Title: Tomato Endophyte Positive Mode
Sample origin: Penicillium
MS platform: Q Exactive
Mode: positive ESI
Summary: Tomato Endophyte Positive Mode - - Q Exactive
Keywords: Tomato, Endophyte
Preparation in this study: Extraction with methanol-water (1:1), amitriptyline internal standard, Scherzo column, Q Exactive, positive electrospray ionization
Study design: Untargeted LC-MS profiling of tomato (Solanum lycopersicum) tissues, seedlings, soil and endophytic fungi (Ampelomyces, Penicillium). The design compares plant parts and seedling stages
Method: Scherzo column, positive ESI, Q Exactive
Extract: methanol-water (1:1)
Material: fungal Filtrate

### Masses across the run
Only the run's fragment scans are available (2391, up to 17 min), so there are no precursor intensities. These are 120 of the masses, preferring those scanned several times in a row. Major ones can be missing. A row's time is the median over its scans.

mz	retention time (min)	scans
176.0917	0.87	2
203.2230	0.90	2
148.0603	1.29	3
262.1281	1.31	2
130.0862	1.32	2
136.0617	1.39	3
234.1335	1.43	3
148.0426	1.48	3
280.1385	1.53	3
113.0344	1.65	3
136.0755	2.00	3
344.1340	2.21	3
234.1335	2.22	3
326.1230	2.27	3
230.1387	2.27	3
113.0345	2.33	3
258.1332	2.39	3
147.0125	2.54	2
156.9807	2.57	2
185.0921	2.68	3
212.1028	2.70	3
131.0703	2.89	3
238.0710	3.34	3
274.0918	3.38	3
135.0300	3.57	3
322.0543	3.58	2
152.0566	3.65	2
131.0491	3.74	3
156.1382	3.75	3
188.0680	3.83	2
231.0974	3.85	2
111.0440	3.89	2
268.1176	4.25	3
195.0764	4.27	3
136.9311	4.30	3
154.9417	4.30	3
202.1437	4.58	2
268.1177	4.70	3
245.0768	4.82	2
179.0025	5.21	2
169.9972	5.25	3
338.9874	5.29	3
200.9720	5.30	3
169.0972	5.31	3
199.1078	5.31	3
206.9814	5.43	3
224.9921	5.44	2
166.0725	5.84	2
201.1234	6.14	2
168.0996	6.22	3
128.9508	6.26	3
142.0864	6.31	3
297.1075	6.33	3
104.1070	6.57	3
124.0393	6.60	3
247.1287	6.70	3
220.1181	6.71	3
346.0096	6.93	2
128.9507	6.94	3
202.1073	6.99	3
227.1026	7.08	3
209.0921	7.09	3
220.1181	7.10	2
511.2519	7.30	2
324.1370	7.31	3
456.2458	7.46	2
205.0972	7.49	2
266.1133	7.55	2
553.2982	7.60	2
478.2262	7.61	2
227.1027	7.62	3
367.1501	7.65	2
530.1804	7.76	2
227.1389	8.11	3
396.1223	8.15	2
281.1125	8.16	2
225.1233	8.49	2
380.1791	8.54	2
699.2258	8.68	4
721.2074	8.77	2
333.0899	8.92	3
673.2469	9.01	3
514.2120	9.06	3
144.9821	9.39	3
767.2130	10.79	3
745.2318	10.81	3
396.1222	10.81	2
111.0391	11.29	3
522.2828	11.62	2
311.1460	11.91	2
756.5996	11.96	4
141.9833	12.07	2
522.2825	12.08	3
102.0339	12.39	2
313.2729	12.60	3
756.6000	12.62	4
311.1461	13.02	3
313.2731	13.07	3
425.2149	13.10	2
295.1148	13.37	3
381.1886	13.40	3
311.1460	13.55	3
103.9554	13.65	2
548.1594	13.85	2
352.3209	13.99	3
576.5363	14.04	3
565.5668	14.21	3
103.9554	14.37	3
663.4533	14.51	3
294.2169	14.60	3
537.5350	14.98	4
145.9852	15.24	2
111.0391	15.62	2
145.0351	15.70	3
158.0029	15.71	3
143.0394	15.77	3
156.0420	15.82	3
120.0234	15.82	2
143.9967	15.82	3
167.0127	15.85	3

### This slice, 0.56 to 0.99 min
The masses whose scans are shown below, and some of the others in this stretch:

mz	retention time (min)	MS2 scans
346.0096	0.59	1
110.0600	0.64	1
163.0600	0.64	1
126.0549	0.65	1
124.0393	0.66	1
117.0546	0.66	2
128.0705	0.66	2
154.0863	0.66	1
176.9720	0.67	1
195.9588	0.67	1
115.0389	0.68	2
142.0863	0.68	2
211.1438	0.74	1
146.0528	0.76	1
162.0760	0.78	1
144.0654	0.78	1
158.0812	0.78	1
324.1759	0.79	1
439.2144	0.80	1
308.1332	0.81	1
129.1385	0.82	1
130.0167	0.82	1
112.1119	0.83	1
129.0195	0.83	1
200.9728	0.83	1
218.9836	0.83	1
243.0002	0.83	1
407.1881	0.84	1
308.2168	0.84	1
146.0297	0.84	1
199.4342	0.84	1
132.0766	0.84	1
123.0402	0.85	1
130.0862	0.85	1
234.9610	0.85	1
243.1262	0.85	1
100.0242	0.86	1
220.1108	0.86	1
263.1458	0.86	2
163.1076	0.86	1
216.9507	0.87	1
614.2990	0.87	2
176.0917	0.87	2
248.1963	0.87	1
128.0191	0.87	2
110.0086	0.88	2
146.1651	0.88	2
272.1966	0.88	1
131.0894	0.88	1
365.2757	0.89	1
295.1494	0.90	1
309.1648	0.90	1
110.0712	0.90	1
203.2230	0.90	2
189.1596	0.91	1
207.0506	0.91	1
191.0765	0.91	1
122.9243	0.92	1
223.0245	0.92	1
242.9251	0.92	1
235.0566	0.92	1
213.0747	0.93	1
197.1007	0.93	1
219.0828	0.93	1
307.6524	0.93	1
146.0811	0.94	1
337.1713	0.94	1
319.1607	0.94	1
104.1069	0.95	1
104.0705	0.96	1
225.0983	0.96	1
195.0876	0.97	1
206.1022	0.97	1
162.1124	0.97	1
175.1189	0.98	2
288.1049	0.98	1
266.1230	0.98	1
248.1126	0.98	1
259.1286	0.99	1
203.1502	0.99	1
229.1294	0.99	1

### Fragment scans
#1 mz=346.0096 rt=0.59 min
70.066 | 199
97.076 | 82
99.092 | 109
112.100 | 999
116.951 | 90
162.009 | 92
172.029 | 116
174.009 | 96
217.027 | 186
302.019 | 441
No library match. Formula: undetermined. Precursor loses CO2 to 302.019. By mass alone: 99.092 C5H11N2+, 97.076 C5H9N2+, 70.066 C4H8N+. Possible markers: 70.066 (proline immonium).

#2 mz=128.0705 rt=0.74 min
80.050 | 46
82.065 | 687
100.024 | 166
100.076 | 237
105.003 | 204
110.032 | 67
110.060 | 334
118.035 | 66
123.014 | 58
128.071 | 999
The ion is C6H10NO2+.
Annotated peaks: 128.071 C6H10NO2+ (precursor); 110.060 C6H8NO+ (H2O lost); 100.076 C5H10NO+ (CO lost); 82.065 C5H8N+ (CH2O2 lost); 80.050 C5H6N+ (CH4O2 lost)

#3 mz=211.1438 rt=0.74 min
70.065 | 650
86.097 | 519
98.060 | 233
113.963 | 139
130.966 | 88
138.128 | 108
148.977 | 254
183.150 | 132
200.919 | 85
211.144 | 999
Tentatively Cyclo(proline-leucine), CC(C)CC1NC(=O)C2CCCN2C1=O or a related isomer (C11H18N2O2, [M+H]+).
Annotated peaks: 211.144 C11H19N2O2+ (precursor); 183.150 C10H19N2O+ (CO lost); 138.128 C9H16N+ (C2H3NO2 lost); 98.060 C5H8NO+; 86.097 C5H12N+; 70.065 C4H8N+

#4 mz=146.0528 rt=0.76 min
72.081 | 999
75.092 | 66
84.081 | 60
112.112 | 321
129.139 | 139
Tentative composition C6H9O4+. What was isolated is the M+1 isotope of that ion.

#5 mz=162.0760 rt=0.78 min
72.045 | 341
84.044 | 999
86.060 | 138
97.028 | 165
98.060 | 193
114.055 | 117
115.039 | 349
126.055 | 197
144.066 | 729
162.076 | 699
The ion is C6H12NO4+.
Annotated peaks: 162.076 C6H12NO4+ (precursor); 144.066 C6H10NO3+ (H2O lost); 126.055 C6H8NO2+ (2 H2O lost); 115.039 C5H7O3+ (CH5NO lost); 114.055 C5H8NO2+ (CH4O2 lost); 98.060 C5H8NO+ (CH2O2 + H2O lost); 97.028 C5H5O2+; 86.060 C4H8NO+ (C2H4O3 lost); 84.044 C4H6NO+ (C2H6O3 lost); 72.045 C3H6NO+ (C3H6O3 lost)

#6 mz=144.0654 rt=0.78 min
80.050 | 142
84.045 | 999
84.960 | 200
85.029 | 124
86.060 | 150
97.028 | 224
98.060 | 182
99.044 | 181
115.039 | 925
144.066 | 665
The ion is C6H10NO3+.
Annotated peaks: 144.066 C6H10NO3+ (precursor); 115.039 C5H7O3+ (CH3N lost); 99.044 C5H7O2+ (CH3NO lost); 98.060 C5H8NO+ (CH2O2 lost); 97.028 C5H5O2+ (CH5NO lost); 86.060 C4H8NO+ (C2H2O2 lost); 85.029 C4H5O2+ (C2H5NO lost); 84.045 C4H6NO+ (C2H4O2 lost); 80.050 C5H6N+ (CH2O2 + H2O lost)

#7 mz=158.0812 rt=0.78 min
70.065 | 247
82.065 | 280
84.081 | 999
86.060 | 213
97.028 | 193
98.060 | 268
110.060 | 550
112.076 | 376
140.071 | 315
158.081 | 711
The ion is C7H12NO3+.
Annotated peaks: 158.081 C7H12NO3+ (precursor); 140.071 C7H10NO2+ (H2O lost); 112.076 C6H10NO+ (CH2O2 lost); 110.060 C6H8NO+ (CH4O2 lost); 98.060 C5H8NO+ (C2H4O2 lost); 97.028 C5H5O2+ (C2H7NO lost); 86.060 C4H8NO+ (C3H4O2 lost); 84.081 C5H10N+ (C2H2O3 lost); 82.065 C5H8N+ (C2H4O3 lost); 70.065 C4H8N+ (C3H4O3 lost)

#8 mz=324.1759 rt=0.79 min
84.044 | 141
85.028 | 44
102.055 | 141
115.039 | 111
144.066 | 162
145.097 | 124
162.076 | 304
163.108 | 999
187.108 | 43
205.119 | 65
The ion is C12H26N3O7+.
Annotated peaks: 205.119 C8H17N2O4+; 187.108 C8H15N2O3+; 163.108 C6H15N2O3+; 162.076 C6H12NO4+; 145.097 C6H13N2O2+; 144.066 C6H10NO3+; 115.039 C5H7O3+; 102.055 C4H8NO2+; 85.028 C4H5O2+; 84.044 C4H6NO+

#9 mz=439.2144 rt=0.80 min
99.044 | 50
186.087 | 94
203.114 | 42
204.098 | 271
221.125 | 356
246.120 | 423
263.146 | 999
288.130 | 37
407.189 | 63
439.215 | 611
Likely formula C15H30N6O9 ([M+H]+, ion C15H31N6O9+).
Annotated peaks: 439.215 C15H31N6O9+ (precursor); 407.189 C14H27N6O8+ (CH4O lost); 263.146 C8H19N6O4+; 246.120 C8H16N5O4+; 221.125 C7H17N4O4+; 204.098 C7H14N3O4+; 203.114 C7H15N4O3+; 186.087 C7H12N3O3+; 99.044 C5H7O2+

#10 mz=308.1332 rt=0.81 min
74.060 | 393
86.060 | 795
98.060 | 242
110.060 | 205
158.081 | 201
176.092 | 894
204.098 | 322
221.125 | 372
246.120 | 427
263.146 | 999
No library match. Formula: undetermined. Precursor loses C5H8O4 to 176.092. By mass alone: 158.081 C7H12NO3+, 110.060 C6H8NO+, 98.060 C5H8NO+, 86.060 C4H8NO+, 74.060 C3H8NO+.

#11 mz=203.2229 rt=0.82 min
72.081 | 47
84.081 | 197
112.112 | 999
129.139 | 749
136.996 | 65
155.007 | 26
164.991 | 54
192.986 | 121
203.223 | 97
The ion is C10H27N4+. This scan alone may not settle the call. Some main peaks are unassigned, so the spectrum may be mixed.

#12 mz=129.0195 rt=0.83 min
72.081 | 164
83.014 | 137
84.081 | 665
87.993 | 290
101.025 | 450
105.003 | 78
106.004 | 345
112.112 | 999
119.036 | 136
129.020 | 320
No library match. Formula: undetermined. Precursor loses CO to 101.025, CH2O2 to 83.014.

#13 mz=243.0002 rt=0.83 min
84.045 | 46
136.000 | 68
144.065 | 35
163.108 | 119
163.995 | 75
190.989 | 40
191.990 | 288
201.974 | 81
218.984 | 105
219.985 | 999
Likely inorganic or metal-containing ion.

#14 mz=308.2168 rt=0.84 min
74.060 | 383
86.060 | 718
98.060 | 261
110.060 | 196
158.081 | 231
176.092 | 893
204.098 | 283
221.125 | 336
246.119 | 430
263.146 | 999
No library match. Formula: undetermined. By mass alone: 98.060 C5H8NO+, 86.060 C4H8NO+, 74.060 C3H8NO+.

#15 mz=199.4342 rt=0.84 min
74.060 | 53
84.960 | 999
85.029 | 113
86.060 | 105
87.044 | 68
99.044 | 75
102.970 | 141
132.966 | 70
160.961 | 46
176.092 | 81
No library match. Formula: undetermined.

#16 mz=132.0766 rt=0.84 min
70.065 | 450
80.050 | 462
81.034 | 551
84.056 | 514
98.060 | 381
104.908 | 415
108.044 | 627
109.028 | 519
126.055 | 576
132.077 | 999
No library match. Formula: undetermined. By mass alone: 84.056 C3H6N3+, 80.050 C5H6N+.

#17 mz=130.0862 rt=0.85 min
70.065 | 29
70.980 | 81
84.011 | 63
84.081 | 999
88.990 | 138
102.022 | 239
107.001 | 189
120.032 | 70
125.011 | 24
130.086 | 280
The ion is C6H12NO2+. May be an in-source fragment.
Annotated peaks: 130.086 C6H12NO2+ (precursor); 84.081 C5H10N+ (CH2O2 lost)

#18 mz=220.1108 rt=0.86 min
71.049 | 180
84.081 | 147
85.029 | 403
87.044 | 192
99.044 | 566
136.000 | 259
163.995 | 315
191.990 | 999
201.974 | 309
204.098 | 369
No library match. Formula: undetermined. By mass alone: 99.044 C5H7O2+, 87.044 C4H7O2+, 85.029 C4H5O2+, 84.081 C5H10N+, 71.049 C4H7O+.

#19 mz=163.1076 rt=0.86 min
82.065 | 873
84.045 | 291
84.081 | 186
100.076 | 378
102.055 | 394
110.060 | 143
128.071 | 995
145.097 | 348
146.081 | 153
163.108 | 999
The ion is C6H15N2O3+. Class: Carboxylic acids and derivatives.
Annotated peaks: 163.108 C6H15N2O3+ (precursor); 146.081 C6H12NO3+ (NH3 lost); 145.097 C6H13N2O2+ (H2O lost); 128.071 C6H10NO2+ (H2O + NH3 lost); 110.060 C6H8NO+ (2 H2O + NH3 lost); 102.055 C4H8NO2+ (C2H7NO lost); 100.076 C5H10NO+ (CH5NO2 lost); 84.081 C5H10N+ (CH5NO3 lost); 84.045 C4H6NO+; 82.065 C5H8N+

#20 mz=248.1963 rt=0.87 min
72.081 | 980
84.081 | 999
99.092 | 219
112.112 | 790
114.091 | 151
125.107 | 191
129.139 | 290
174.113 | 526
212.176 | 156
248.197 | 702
Tentative composition C11H26N3O3+.
Annotated peaks: 248.197 C11H26N3O3+ (precursor); 212.176 C11H22N3O+ (2 H2O lost); 174.113 C8H16NO3+ (C3H10N2 lost); 129.139 C7H17N2+; 125.107 C7H13N2+; 114.091 C6H12NO+; 112.112 C7H14N+; 99.092 C5H11N2+; 84.081 C5H10N+; 72.081 C4H10N+

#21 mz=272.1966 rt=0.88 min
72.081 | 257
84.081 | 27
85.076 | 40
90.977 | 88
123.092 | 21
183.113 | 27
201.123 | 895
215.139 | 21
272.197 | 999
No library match. Candidate ion formulas, none certain: C13H26N3O3+, score 0.84. If right, neutral C13H25N3O3, [M+H]+. If C13H26N3O3+: assigned product ions: 201.123 C9H17N2O3+, 85.076 C4H9N2+, 72.081 C4H10N+.

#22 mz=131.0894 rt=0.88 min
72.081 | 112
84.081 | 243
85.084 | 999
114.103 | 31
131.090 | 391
The ion is C6H12NO2+. What was isolated is the M+1 isotope of that ion.

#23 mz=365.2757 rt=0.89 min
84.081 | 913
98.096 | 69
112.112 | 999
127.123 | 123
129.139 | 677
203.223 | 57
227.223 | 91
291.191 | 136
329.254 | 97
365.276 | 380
Likely formula C16H36N4O5 ([M+H]+, ion C16H37N4O5+).
Annotated peaks: 365.276 C16H37N4O5+ (precursor); 329.254 C16H33N4O3+ (2 H2O lost); 291.191 C13H27N2O5+ (C3H10N2 lost); 227.223 C12H27N4+; 203.223 C10H27N4+; 129.139 C7H17N2+; 127.123 C7H15N2+; 112.112 C7H14N+; 98.096 C6H12N+; 84.081 C5H10N+

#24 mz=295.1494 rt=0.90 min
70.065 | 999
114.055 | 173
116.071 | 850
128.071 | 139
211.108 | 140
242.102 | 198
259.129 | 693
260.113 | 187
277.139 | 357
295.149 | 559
Likely formula C11H22N2O7 ([M+H]+, ion C11H23N2O7+).
Candidates for C11H22N2O7 [M+H]+, with the chance of each: NCCCC(NCC(=O)C(O)C(O)C(O)CO)C(=O)O 15%; NC(CCCNCC(=O)C(O)C(O)C(O)CO)C(=O)O (in silico) 12%; NC(CCCNCC1(O)OCC(O)C(O)C1O)C(=O)O 4%; none of these 69%
Annotated peaks: 295.149 C11H23N2O7+ (precursor); 277.139 C11H21N2O6+ (H2O lost); 260.113 C11H18NO6+ (H2O + NH3 lost); 259.129 C11H19N2O5+ (2 H2O lost); 242.102 C11H16NO5+ (2 H2O + NH3 lost); 211.108 C10H15N2O3+; 128.071 C6H10NO2+; 116.071 C5H10NO2+; 114.055 C5H8NO2+; 70.065 C4H8N+

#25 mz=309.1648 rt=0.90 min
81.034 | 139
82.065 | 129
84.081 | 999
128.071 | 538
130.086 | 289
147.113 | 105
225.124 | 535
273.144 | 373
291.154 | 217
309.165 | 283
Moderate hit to fructosyl-lysine, NC(CCCCNCC(=O)C(O)C(O)C(O)CO)C(=O)O; C12H24N2O7 as [M+H]+. The formula is firmer than the structure.
Annotated peaks: 309.165 C12H25N2O7+ (precursor); 291.154 C12H23N2O6+ (H2O lost); 273.144 C12H21N2O5+ (2 H2O lost); 225.124 C11H17N2O3+; 147.113 C6H15N2O2+; 130.086 C6H12NO2+; 128.071 C6H10NO2+; 84.081 C5H10N+; 82.065 C5H8N+; 81.034 C5H5O+

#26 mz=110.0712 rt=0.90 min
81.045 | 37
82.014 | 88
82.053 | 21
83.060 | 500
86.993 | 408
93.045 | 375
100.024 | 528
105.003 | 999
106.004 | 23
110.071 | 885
The ion is C5H8N3+. May be an in-source fragment. Some main peaks are unassigned, so the spectrum may be mixed.

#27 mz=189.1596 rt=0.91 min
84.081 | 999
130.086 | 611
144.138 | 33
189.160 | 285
The ion is C9H21N2O2+.
Annotated peaks: 189.160 C9H21N2O2+ (precursor); 130.086 C6H12NO2+ (C3H9N lost); 84.081 C5H10N+

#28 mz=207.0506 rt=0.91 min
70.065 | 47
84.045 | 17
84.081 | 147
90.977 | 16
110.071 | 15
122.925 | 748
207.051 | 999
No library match. Formula: undetermined.

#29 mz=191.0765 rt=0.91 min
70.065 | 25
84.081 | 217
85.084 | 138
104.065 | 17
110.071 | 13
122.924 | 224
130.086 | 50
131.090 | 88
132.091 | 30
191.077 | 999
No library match. Formula: undetermined.

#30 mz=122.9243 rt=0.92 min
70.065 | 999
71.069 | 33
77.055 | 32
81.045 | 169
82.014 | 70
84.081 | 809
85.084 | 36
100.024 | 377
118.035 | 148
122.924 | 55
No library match. Formula: undetermined.

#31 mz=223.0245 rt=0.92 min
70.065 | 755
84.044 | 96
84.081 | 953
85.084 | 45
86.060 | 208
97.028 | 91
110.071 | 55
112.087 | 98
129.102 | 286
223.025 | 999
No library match. Formula: undetermined. By mass alone: 97.028 C5H5O2+.

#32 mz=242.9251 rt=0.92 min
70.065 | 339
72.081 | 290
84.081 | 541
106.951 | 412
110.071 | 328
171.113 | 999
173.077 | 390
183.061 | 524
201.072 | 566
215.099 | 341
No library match. Formula: undetermined.

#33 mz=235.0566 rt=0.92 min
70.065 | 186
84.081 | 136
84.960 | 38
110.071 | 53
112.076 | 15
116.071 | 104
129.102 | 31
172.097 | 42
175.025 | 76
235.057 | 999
The ion is C6H13KN4NaO2+. This ion alone may not settle the call.
Annotated peaks: 235.057 C6H13KN4NaO2+ (precursor); 175.025 C5H9KN2NaO+ (CH4N2O lost); 129.102 C6H13N2O+; 116.071 C5H10NO2+; 110.071 C5H8N3+; 84.081 C5H10N+; 70.065 C4H8N+

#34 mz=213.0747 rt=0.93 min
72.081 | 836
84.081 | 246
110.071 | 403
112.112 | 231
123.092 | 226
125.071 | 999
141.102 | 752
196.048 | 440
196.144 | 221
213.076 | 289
Tentative composition C9H10N4NaO+. This scan alone may not settle the call.

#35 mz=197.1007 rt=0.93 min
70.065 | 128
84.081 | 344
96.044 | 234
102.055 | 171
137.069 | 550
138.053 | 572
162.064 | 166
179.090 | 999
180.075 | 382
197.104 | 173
C6H14N4O2, [M+Na]+: Arginine or an isomer (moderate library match). N=C(N)NCCCC(N)C(=O)O.
Annotated peaks: 180.075 C6H11N3NaO2+ (NH3 lost); 179.090 C6H12N4NaO+ (H2O lost); 138.053 C5H9NNaO2+ (CH5N3 lost); 137.069 C5H10N2NaO+ (CH4N2O lost)

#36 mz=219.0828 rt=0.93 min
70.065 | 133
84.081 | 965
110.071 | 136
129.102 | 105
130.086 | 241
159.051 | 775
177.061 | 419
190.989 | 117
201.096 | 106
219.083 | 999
Appears at about the same time as scan 35, and the two masses fit one molecule, C6H14N4O2, as [M+Na]+ there and [M+2Na-H]+ here. Going by this scan only: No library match. Formula: undetermined.

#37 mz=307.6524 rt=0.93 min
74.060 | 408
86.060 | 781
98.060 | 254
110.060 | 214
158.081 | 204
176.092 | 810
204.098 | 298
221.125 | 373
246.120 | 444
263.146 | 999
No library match. Formula: undetermined. By mass alone: 98.060 C5H8NO+, 86.060 C4H8NO+, 74.060 C3H8NO+.

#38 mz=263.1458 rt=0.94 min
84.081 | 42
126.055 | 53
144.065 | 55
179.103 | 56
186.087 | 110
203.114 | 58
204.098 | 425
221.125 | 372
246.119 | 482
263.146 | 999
[M+H]+ of C8H18N6O4; best candidate, uncertain: Streptidine, NC(N)=NC1C(O)C(O)C(O)C(N=C(N)N)C1O.
Candidates for C8H18N6O4 [M+H]+, with the chance of each: Streptidine, NC(N)=NC1C(O)C(O)C(O)C(N=C(N)N)C1O 53%; NN=CNC1C(O)C(O)C(O)C(N=C(N)N)C1O 5%; none of these 42%
Annotated peaks: 263.146 C8H19N6O4+ (precursor); 246.119 C8H16N5O4+ (NH3 lost); 221.125 C7H17N4O4+ (CH2N2 lost); 204.098 C7H14N3O4+ (CH5N3 lost); 203.114 C7H15N4O3+ (CH4N2O lost); 186.087 C7H12N3O3+ (CH7N3O lost); 179.103 C6H15N2O4+ (C2H4N4 lost); 84.081 C5H10N+

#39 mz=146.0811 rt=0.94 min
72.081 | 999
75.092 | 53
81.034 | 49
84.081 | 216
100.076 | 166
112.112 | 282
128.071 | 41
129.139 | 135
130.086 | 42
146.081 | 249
The ion is C6H12NO3+. Class: Carboxylic acids and derivatives. This scan alone may not settle the call.
Annotated peaks: 146.081 C6H12NO3+ (precursor); 128.071 C6H10NO2+ (H2O lost); 100.076 C5H10NO+ (CH2O2 lost); 84.081 C5H10N+ (CH2O3 lost); 81.034 C5H5O+; 72.081 C4H10N+ (C2H2O3 lost)

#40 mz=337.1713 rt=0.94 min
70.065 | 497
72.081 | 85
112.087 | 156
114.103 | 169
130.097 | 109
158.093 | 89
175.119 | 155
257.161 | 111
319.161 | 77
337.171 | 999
Likely formula C12H24N4O7 ([M+H]+, ion C12H25N4O7+).
Candidates for C12H24N4O7 [M+H]+, with the chance of each: N2-Fructopyranosylarginine, N=C(N)NCCCC(NCC1(O)OCC(O)C(O)C1O)C(=O)O 22%; NC(N)=NCCCC(NCC(=O)C(O)C(O)C(O)CO)C(=O)O 9%; NC(N)=NCCCC(NC1C(O)OC(CO)C(O)C1O)C(=O)O 5%; none of these 64%
Annotated peaks: 337.171 C12H25N4O7+ (precursor); 319.161 C12H23N4O6+ (H2O lost); 257.161 C11H21N4O3+ (CH4O4 lost); 175.119 C6H15N4O2+; 158.093 C6H12N3O2+; 130.097 C5H12N3O+; 114.103 C5H12N3+; 112.087 C5H10N3+; 72.081 C4H10N+; 70.065 C4H8N+

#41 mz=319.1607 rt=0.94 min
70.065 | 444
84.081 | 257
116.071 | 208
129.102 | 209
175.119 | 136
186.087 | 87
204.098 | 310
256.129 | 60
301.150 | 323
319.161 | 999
Elutes with scan 40, and together they fit one molecule, C12H24N4O7, as [M+H]+ there and [M+H-H2O]+ here. That would make the ion C12H23N4O6+.
Annotated peaks: 319.161 C12H23N4O6+ (precursor); 301.150 C12H21N4O5+ (H2O lost); 256.129 C11H18N3O4+ (CH5NO2 lost); 204.098 C7H14N3O4+; 186.087 C7H12N3O3+; 175.119 C6H15N4O2+; 129.102 C6H13N2O+; 116.071 C5H10NO2+; 84.081 C5H10N+; 70.065 C4H8N+

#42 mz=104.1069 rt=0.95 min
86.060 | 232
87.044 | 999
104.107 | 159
The ion is C5H14NO+. This scan alone may not settle the call. Some main peaks are unassigned, so the spectrum may be mixed.

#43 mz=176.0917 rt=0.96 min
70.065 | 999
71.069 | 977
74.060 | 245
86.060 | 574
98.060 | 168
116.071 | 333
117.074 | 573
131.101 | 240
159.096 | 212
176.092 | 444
The ion is C7H14NO4+.
Annotated peaks: 176.092 C7H14NO4+ (precursor); 116.071 C5H10NO2+ (C2H4O2 lost); 98.060 C5H8NO+ (C2H6O3 lost); 86.060 C4H8NO+ (C3H6O3 lost); 74.060 C3H8NO+; 70.065 C4H8N+

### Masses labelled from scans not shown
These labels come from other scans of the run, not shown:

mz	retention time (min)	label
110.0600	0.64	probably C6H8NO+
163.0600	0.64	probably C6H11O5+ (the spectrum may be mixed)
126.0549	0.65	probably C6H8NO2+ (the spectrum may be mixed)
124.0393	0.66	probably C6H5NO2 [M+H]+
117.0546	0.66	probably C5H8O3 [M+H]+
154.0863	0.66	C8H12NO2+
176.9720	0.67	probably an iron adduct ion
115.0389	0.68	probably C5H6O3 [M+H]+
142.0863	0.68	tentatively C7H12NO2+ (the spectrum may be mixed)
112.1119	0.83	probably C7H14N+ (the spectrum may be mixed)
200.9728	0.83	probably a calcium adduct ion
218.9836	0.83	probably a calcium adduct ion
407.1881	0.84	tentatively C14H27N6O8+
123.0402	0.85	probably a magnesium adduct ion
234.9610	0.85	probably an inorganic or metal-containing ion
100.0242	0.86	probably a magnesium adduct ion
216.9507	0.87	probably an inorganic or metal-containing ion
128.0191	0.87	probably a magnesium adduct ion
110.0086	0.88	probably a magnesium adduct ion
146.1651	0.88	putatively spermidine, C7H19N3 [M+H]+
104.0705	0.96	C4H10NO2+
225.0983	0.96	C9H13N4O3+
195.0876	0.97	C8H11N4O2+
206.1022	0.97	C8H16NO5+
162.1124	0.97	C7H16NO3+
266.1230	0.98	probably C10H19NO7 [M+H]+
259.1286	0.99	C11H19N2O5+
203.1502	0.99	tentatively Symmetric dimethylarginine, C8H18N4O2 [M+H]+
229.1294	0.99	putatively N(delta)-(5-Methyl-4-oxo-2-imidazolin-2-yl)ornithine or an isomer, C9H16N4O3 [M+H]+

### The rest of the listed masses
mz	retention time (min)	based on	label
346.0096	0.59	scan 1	unlabelled
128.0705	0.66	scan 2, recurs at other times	C6H10NO2+ (perhaps background, or a peak's tail)
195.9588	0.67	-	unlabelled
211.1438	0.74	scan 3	tentatively Cyclo(proline-leucine) or an isomer, C11H18N2O2 [M+H]+
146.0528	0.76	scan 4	perhaps an isotope peak of C6H9O4+
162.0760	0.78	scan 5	C6H12NO4+
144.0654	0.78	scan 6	C6H10NO3+
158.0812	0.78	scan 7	C7H12NO3+
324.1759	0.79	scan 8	C12H26N3O7+
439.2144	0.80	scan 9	probably C15H30N6O9 [M+H]+
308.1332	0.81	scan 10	unlabelled
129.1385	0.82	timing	probably [M+H-NH3]+ of the molecule that gives 146.1651 (putatively spermidine)
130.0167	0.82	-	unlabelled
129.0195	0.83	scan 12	unlabelled
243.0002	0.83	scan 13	probably an inorganic or metal-containing ion
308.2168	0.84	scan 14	unlabelled
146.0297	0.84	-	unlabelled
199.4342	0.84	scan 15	unlabelled
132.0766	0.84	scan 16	unlabelled
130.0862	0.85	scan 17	C6H12NO2+
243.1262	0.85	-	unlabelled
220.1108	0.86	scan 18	unlabelled
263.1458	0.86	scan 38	tentatively Streptidine, C8H18N6O4 [M+H]+
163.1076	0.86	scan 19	C6H15N2O3+
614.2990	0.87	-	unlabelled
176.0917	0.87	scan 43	C7H14NO4+
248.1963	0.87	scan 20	tentatively C11H26N3O3+
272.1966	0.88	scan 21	unlabelled
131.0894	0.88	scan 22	perhaps an isotope peak of C6H12NO2+
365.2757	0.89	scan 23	probably C16H36N4O5 [M+H]+
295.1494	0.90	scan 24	probably C11H22N2O7 [M+H]+
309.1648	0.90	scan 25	tentatively fructosyl-lysine or an isomer, C12H24N2O7 [M+H]+
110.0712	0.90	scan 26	probably C5H8N3+ (the spectrum may be mixed)
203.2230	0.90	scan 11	probably C10H27N4+ (the spectrum may be mixed)
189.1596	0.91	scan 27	C9H21N2O2+
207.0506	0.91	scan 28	unlabelled
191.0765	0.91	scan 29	unlabelled
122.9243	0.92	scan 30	unlabelled
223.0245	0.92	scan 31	unlabelled
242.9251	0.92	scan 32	unlabelled
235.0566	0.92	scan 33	probably C6H13KN4NaO2+
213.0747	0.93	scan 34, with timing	tentatively C9H10N4NaO+, though it may just be [M+K]+ of the molecule that gives 197.1007 (tentatively Arginine or an isomer)
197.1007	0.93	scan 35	tentatively Arginine or an isomer, C6H14N4O2 [M+Na]+
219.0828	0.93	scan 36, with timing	probably [M+2Na-H]+ of the molecule that gives 197.1007 (tentatively Arginine or an isomer)
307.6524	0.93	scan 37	unlabelled
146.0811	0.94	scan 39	probably C6H12NO3+
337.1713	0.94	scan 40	probably C12H24N4O7 [M+H]+
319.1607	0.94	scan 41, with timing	probably [M+H-H2O]+ of the molecule that gives 337.1713 (C12H24N4O7)
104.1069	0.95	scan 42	probably C5H14NO+ (the spectrum may be mixed)
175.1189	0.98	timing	probably [M+H]+ of the molecule that gives 197.1007 (tentatively Arginine or an isomer)
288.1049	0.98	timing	probably [M+Na]+ of the molecule that gives 266.1230 (C10H19NO7)
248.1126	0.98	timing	probably [M+H-H2O]+ of the molecule that gives 266.1230 (C10H19NO7)

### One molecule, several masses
- At 0.88 min, 2 masses probably come from one molecule, putatively spermidine (C7H19N3): 146.1651 [M+H]+ and 129.1385 [M+H-NH3]+.
- At 0.93 min, 3 masses probably come from one molecule, tentatively Arginine or an isomer (C6H14N4O2): 197.1007 [M+Na]+, 175.1189 [M+H]+ and 219.0828 [M+2Na-H]+.
- At 0.94 min, 2 masses probably come from one molecule, C12H24N4O7: 337.1713 [M+H]+ and 319.1607 [M+H-H2O]+.
- At 0.98 min, 3 masses probably come from one molecule, C10H19NO7: 266.1230 [M+H]+, 288.1049 [M+Na]+ and 248.1126 [M+H-H2O]+.